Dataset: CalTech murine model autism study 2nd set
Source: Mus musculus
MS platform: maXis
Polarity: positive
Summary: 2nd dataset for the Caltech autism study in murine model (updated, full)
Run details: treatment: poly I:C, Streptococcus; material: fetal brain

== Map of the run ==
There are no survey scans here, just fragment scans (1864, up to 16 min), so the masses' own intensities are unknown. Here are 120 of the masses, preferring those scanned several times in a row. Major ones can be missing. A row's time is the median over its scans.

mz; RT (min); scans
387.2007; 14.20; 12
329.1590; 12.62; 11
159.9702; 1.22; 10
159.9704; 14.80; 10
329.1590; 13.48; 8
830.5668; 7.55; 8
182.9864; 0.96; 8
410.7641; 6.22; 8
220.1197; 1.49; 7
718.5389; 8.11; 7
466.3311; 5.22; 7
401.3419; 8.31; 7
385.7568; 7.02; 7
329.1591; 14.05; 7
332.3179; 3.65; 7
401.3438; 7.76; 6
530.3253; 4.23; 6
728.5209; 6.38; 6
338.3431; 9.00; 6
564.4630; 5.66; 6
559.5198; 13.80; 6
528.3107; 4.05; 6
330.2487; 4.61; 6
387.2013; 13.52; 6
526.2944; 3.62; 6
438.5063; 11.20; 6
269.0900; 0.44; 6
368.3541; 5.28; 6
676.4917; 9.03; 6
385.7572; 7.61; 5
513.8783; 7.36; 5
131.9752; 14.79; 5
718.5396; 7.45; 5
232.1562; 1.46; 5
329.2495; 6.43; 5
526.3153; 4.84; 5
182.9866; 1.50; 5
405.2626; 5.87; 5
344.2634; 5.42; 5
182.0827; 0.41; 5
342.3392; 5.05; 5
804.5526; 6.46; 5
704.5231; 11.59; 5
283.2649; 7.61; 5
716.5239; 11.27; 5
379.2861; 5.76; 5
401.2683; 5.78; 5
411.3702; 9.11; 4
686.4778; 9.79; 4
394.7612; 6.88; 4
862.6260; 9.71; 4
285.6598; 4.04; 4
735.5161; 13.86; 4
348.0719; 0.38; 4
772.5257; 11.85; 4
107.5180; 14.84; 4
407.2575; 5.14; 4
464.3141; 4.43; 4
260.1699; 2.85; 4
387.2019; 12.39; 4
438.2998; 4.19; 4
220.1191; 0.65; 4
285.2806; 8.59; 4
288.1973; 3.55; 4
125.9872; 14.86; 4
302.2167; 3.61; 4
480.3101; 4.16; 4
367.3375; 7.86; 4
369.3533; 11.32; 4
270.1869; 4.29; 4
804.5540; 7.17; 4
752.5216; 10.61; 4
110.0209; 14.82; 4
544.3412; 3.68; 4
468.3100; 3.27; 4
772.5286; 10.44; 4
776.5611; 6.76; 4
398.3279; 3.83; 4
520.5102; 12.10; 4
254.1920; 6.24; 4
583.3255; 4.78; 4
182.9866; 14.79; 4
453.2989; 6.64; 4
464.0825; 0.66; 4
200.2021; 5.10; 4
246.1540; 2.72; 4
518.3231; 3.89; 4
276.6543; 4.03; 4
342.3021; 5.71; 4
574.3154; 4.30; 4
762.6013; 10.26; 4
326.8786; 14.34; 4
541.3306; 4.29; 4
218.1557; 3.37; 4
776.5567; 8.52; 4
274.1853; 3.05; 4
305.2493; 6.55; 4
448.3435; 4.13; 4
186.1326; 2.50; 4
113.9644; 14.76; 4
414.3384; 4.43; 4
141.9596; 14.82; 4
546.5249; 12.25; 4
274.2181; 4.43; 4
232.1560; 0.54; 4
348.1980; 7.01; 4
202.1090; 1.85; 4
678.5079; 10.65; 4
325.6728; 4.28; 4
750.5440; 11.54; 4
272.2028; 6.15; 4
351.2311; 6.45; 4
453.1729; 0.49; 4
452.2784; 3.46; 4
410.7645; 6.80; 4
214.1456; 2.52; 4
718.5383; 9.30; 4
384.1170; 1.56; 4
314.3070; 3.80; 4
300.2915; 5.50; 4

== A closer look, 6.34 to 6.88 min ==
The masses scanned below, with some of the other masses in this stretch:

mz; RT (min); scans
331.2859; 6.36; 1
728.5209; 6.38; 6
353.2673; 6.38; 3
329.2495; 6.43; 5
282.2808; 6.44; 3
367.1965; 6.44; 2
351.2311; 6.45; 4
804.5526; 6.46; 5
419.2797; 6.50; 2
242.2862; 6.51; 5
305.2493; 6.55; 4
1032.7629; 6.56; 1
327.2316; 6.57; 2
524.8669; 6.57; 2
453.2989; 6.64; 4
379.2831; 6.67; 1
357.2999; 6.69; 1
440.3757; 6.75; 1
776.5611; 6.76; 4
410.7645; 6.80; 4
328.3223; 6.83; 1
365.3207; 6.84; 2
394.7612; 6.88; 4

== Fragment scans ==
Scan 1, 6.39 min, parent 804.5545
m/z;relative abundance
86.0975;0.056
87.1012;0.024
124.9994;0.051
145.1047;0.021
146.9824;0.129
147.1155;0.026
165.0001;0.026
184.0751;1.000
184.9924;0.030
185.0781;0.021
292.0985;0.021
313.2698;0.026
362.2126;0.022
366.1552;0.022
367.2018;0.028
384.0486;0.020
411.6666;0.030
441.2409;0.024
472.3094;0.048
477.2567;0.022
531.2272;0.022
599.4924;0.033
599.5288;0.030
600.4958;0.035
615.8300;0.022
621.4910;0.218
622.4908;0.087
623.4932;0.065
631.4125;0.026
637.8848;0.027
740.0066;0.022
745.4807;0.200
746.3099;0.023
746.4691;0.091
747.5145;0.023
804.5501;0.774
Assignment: The ion is C44H80NNaO8P+.
Assigned peaks:
  804.5501 = C44H80NNaO8P+ (precursor)
  745.4807 = C41H71NaO8P+ (C3H9N lost)
  146.9824 = C2H5NaO4P+
  86.0975 = C5H12N+

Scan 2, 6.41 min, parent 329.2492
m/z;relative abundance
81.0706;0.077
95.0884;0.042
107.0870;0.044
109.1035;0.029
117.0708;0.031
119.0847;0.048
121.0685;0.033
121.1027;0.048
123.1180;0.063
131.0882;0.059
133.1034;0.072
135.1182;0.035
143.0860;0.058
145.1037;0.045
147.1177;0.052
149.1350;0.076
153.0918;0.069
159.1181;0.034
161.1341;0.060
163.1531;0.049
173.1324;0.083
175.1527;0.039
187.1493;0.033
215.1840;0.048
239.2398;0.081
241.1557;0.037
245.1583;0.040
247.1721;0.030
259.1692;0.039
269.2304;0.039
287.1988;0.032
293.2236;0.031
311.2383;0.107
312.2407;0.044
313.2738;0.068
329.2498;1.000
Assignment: Best ion formula, uncertain: C22H33O2+.
Assigned peaks:
  329.2498 = C22H33O2+ (precursor)
  311.2383 = C22H31O+ (H2O lost)
  269.2304 = C20H29+ (C2H4O2 lost)
  259.1692 = C17H23O2+ (C5H10 lost)
  247.1721 = C16H23O2+ (C6H10 lost)
  187.1493 = C14H19+
  173.1324 = C13H17+
  161.1341 = C12H17+
  159.1181 = C12H15+
  153.0918 = C9H13O2+
  149.1350 = C11H17+
  147.1177 = C11H15+
  145.1037 = C11H13+
  143.0860 = C11H11+
  135.1182 = C10H15+
  133.1034 = C10H13+
  131.0882 = C10H11+
  123.1180 = C9H15+
  121.1027 = C9H13+
  119.0847 = C9H11+
  117.0708 = C9H9+
  109.1035 = C8H13+
  107.0870 = C8H11+
  81.0706 = C6H9+

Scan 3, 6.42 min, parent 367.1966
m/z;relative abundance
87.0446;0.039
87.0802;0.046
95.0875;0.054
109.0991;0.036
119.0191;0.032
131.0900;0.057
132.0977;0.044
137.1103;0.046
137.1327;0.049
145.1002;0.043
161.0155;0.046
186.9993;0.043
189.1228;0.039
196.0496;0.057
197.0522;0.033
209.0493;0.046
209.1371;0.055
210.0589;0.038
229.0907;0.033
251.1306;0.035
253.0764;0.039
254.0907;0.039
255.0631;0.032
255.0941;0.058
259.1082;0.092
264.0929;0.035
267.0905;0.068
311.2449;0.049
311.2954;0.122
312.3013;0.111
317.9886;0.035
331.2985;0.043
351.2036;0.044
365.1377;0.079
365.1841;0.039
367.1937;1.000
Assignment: Low-mass fragments fit 95.0875 C7H11+, 87.0446 C4H7O2+.

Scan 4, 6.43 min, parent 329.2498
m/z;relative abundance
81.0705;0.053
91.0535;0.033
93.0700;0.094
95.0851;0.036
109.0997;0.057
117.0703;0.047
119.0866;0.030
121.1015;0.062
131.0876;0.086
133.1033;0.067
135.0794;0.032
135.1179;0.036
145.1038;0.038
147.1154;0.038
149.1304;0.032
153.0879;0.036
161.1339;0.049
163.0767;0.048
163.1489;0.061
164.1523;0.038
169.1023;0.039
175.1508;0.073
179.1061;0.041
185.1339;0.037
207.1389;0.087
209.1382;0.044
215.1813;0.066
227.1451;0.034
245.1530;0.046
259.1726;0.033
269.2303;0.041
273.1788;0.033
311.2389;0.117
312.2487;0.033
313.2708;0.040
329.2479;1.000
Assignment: Level 3: C22H32O2 | [M+H]+ | FA 22:6 or isomer.
Assigned peaks:
  329.2479 = C22H33O2+ (precursor)
  311.2389 = C22H31O+ (H2O lost)
  269.2303 = C20H29+ (C2H4O2 lost)
  215.1813 = C16H23+
  207.1389 = C13H19O2+
  185.1339 = C14H17+
  175.1508 = C13H19+
  169.1023 = C13H13+
  163.1489 = C12H19+
  161.1339 = C12H17+
  145.1038 = C11H13+
  135.1179 = C10H15+
  133.1033 = C10H13+
  131.0876 = C10H11+
  121.1015 = C9H13+
  119.0866 = C9H11+
  117.0703 = C9H9+
  95.0851 = C7H11+
  93.0700 = C7H9+
  91.0535 = C7H7+
  81.0705 = C6H9+

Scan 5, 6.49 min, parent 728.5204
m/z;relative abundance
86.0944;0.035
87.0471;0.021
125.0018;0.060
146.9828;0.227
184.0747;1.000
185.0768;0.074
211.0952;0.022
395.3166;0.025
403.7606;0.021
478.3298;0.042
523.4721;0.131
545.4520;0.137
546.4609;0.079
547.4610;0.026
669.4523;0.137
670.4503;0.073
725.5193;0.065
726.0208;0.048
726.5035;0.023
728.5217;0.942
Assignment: Best ion formula, uncertain: C38H76NNaO8P+. Likely class: Glycerophospholipids.
Assigned peaks:
  728.5217 = C38H76NNaO8P+ (precursor)
  670.4503 = C34H66NNaO8P+ (C4H10 lost)
  669.4523 = C35H67NaO8P+ (C3H9N lost)
  146.9828 = C2H5NaO4P+

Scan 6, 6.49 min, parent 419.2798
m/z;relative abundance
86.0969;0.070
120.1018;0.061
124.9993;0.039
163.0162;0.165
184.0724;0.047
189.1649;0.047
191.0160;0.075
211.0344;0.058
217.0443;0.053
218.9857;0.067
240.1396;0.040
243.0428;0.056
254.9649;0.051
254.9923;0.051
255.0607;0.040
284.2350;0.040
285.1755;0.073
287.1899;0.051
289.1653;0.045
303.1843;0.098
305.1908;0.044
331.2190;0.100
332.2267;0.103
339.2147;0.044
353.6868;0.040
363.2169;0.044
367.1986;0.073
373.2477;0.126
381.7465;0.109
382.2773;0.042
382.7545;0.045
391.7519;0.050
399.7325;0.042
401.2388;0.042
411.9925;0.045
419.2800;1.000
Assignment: Precursor loses C4H8 to 363.2169. Low-mass fragments fit 120.1018 C5H14NO2+, 86.0969 C5H12N+.

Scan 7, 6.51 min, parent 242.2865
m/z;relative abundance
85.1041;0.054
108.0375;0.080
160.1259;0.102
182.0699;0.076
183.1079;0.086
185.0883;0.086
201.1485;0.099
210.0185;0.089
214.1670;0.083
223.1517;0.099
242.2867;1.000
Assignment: Best ion formula, uncertain: C16H36N+. A better scan would help confirm this.

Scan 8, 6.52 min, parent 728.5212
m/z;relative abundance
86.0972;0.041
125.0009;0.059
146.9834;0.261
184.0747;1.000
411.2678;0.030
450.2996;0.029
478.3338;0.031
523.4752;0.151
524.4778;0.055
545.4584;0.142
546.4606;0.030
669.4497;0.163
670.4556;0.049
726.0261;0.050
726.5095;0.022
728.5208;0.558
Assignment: Best ion formula, uncertain: C38H76NNaO8P+.
Assigned peaks:
  728.5208 = C38H76NNaO8P+ (precursor)
  669.4497 = C35H67NaO8P+ (C3H9N lost)
  146.9834 = C2H5NaO4P+
  86.0972 = C5H12N+

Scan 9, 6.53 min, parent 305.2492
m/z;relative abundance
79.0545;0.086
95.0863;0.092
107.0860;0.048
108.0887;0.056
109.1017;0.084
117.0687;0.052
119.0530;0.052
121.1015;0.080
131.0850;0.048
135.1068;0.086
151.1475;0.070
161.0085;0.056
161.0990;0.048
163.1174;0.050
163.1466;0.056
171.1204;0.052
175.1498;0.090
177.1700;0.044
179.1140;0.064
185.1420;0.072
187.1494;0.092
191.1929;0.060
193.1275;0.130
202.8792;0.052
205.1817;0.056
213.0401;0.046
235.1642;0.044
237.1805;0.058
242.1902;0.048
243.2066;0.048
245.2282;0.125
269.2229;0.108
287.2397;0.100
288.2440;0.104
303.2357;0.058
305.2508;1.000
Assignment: Best ion formula, uncertain: C20H33O2+.

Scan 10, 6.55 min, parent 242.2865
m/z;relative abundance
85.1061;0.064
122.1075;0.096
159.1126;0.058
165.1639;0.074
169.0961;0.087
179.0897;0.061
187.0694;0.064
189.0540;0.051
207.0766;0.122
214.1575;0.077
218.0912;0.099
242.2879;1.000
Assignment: Best ion formula, uncertain: C16H36N+. A better scan would help confirm this.

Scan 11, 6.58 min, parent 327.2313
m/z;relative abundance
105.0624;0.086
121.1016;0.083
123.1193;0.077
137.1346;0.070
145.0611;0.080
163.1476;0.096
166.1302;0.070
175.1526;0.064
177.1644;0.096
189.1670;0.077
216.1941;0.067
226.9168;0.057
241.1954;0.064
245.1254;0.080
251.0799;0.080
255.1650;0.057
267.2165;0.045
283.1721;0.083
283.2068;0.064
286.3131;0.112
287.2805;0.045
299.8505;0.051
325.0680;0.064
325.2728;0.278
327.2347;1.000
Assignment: The ion is C20H32NaO2+. This ion alone may not settle the call.

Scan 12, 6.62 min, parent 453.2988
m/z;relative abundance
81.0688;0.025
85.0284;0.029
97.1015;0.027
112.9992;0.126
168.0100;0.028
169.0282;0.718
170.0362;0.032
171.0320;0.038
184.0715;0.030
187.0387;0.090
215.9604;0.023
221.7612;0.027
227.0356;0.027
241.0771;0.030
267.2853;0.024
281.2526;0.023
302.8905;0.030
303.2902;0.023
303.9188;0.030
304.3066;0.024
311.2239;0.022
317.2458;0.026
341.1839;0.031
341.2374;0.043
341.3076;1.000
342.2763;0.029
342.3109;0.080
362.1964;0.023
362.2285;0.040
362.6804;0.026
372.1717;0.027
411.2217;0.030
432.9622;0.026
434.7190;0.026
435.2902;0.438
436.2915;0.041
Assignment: [M+H]+ of C22H45O7P; a weak lead is CCCCCCCCCCCCCCCCCC(=O)OCC(O)COP(=O)(O)OC or something close to it. Likely class: Glycerophospholipids.
Chance of each structure for C22H45O7P [M+H]+:
  CCCCCCCCCCCCCCCCCC(=O)OCC(O)COP(=O)(O)OC (0.36)
  CCCCCCCCCCCCCCCCCC(=O)OC(CO)COP(=O)(O)OC (in silico) (0.03)
  something else (0.61)
Assigned peaks:
  435.2902 = C22H44O6P+ (H2O lost)
  341.3076 = C21H41O3+
  112.9992 = CH6O4P+

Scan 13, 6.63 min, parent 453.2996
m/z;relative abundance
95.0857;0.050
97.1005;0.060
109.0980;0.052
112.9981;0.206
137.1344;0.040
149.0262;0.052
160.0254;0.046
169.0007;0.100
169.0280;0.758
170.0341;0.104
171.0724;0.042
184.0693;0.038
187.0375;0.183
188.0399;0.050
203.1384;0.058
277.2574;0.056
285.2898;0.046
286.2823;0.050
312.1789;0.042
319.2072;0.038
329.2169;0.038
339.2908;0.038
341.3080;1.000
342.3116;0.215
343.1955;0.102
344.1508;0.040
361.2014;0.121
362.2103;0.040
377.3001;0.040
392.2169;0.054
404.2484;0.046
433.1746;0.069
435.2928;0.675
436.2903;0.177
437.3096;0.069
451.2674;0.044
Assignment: [M+H]+ of C22H45O7P; a weak lead is CCCCCCCCCCCCCCCCCC(=O)OCC(O)COP(=O)(O)OC or something close to it. A better scan would help confirm this.
Assigned peaks:
  435.2928 = C22H44O6P+ (H2O lost)
  341.3080 = C21H41O3+
  277.2574 = C19H33O+
  187.0375 = C4H12O6P+
  97.1005 = C7H13+
  95.0857 = C7H11+

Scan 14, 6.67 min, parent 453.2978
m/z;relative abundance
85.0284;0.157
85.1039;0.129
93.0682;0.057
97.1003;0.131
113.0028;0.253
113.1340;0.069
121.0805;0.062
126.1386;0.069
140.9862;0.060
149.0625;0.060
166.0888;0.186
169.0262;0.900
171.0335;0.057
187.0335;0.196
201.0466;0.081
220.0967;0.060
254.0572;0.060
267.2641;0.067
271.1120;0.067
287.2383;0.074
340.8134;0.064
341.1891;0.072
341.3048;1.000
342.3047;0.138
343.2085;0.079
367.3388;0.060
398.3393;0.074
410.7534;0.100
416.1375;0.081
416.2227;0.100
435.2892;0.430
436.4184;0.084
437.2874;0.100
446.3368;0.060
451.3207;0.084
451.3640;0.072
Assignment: Likely CCCCCCCCCCCCCCCCCC(=O)OCC(O)COP(=O)(O)OC or a close isomer (C22H45O7P, [M+H]+). Likely class: Glycerophospholipids.
Assigned peaks:
  435.2892 = C22H44O6P+ (H2O lost)
  341.3048 = C21H41O3+
  287.2383 = C20H31O+
  169.0262 = C4H10O5P+
  149.0625 = C9H9O2+
  113.1340 = C8H17+
  97.1003 = C7H13+
  85.0284 = C4H5O2+

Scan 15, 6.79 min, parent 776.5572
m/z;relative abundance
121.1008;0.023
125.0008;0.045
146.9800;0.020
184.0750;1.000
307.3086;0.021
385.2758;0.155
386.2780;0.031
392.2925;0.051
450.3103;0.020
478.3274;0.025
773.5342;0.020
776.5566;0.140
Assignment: Best ion formula, uncertain: C45H79NO7P+.
Assigned peaks:
  776.5566 = C45H79NO7P+ (precursor)
  392.2925 = C20H43NO4P+
  125.0008 = C2H6O4P+

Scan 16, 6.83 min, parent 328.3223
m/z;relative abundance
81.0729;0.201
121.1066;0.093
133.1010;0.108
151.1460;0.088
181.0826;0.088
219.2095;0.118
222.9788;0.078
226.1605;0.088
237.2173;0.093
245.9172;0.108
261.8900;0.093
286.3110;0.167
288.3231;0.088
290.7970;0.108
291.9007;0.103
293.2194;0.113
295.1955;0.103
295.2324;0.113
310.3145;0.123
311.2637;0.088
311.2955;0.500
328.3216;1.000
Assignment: Ion C20H42NO2+, likely [M+H]+ of C20H41NO2; structure open.

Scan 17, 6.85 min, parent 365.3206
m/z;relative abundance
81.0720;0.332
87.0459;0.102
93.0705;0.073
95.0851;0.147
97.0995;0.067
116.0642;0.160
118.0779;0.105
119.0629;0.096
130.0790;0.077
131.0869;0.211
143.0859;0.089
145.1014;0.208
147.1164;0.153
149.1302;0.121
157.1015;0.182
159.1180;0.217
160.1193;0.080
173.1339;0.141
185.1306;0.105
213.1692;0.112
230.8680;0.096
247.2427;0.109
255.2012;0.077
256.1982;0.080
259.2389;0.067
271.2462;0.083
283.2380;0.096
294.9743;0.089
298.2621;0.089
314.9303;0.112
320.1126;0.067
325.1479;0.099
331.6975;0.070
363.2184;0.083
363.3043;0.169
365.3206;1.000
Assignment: Best ion formula, uncertain: C27H41+. This spectrum alone may not be enough to confirm it.
Assigned peaks:
  365.3206 = C27H41+ (precursor)
  271.2462 = C20H31+ (C7H10 lost)
  247.2427 = C18H31+
  173.1339 = C13H17+
  159.1180 = C12H15+
  157.1015 = C12H13+
  147.1164 = C11H15+
  145.1014 = C11H13+
  143.0859 = C11H11+
  131.0869 = C10H11+
  95.0851 = C7H11+
  93.0705 = C7H9+
  81.0720 = C6H9+

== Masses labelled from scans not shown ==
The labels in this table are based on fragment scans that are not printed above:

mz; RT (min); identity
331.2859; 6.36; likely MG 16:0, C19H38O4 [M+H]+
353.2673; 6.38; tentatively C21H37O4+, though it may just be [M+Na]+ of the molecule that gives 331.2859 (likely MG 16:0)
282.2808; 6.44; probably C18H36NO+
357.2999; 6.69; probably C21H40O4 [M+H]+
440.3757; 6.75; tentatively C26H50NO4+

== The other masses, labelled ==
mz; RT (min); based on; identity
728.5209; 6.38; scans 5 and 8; tentatively C38H76NNaO8P+
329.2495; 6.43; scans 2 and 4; tentatively FA 22:6 or an isomer, C22H32O2 [M+H]+
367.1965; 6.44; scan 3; unassigned
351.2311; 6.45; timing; probably [M+Na]+ of the molecule that gives 329.2495 (tentatively FA 22:6 or an isomer)
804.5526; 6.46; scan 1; C44H80NNaO8P+
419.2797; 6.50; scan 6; unassigned
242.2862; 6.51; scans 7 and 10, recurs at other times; tentatively C16H36N+ (perhaps background, or a peak's tail)
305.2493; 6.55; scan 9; tentatively C20H33O2+
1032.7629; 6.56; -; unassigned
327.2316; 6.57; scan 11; probably C20H32NaO2+
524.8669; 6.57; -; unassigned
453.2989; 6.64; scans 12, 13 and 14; likely CCCCCCCCCCCCCCCCCC(=O)OCC(O)COP(=O)(O)OC or an isomer, C22H45O7P [M+H]+
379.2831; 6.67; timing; probably [M+Na]+ of the molecule that gives 357.2999 (C21H40O4)
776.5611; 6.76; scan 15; tentatively C45H79NO7P+
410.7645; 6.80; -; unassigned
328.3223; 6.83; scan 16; probably C20H41NO2 [M+H]+
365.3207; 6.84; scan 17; tentatively C27H41+
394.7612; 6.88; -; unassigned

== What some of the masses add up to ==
- At 6.43 min, 2 masses probably come from one molecule, tentatively FA 22:6 or an isomer (C22H32O2): 329.2495 [M+H]+ and 351.2311 [M+Na]+.
- At 6.69 min, 2 masses probably come from one molecule, C21H40O4: 357.2999 [M+H]+ and 379.2831 [M+Na]+.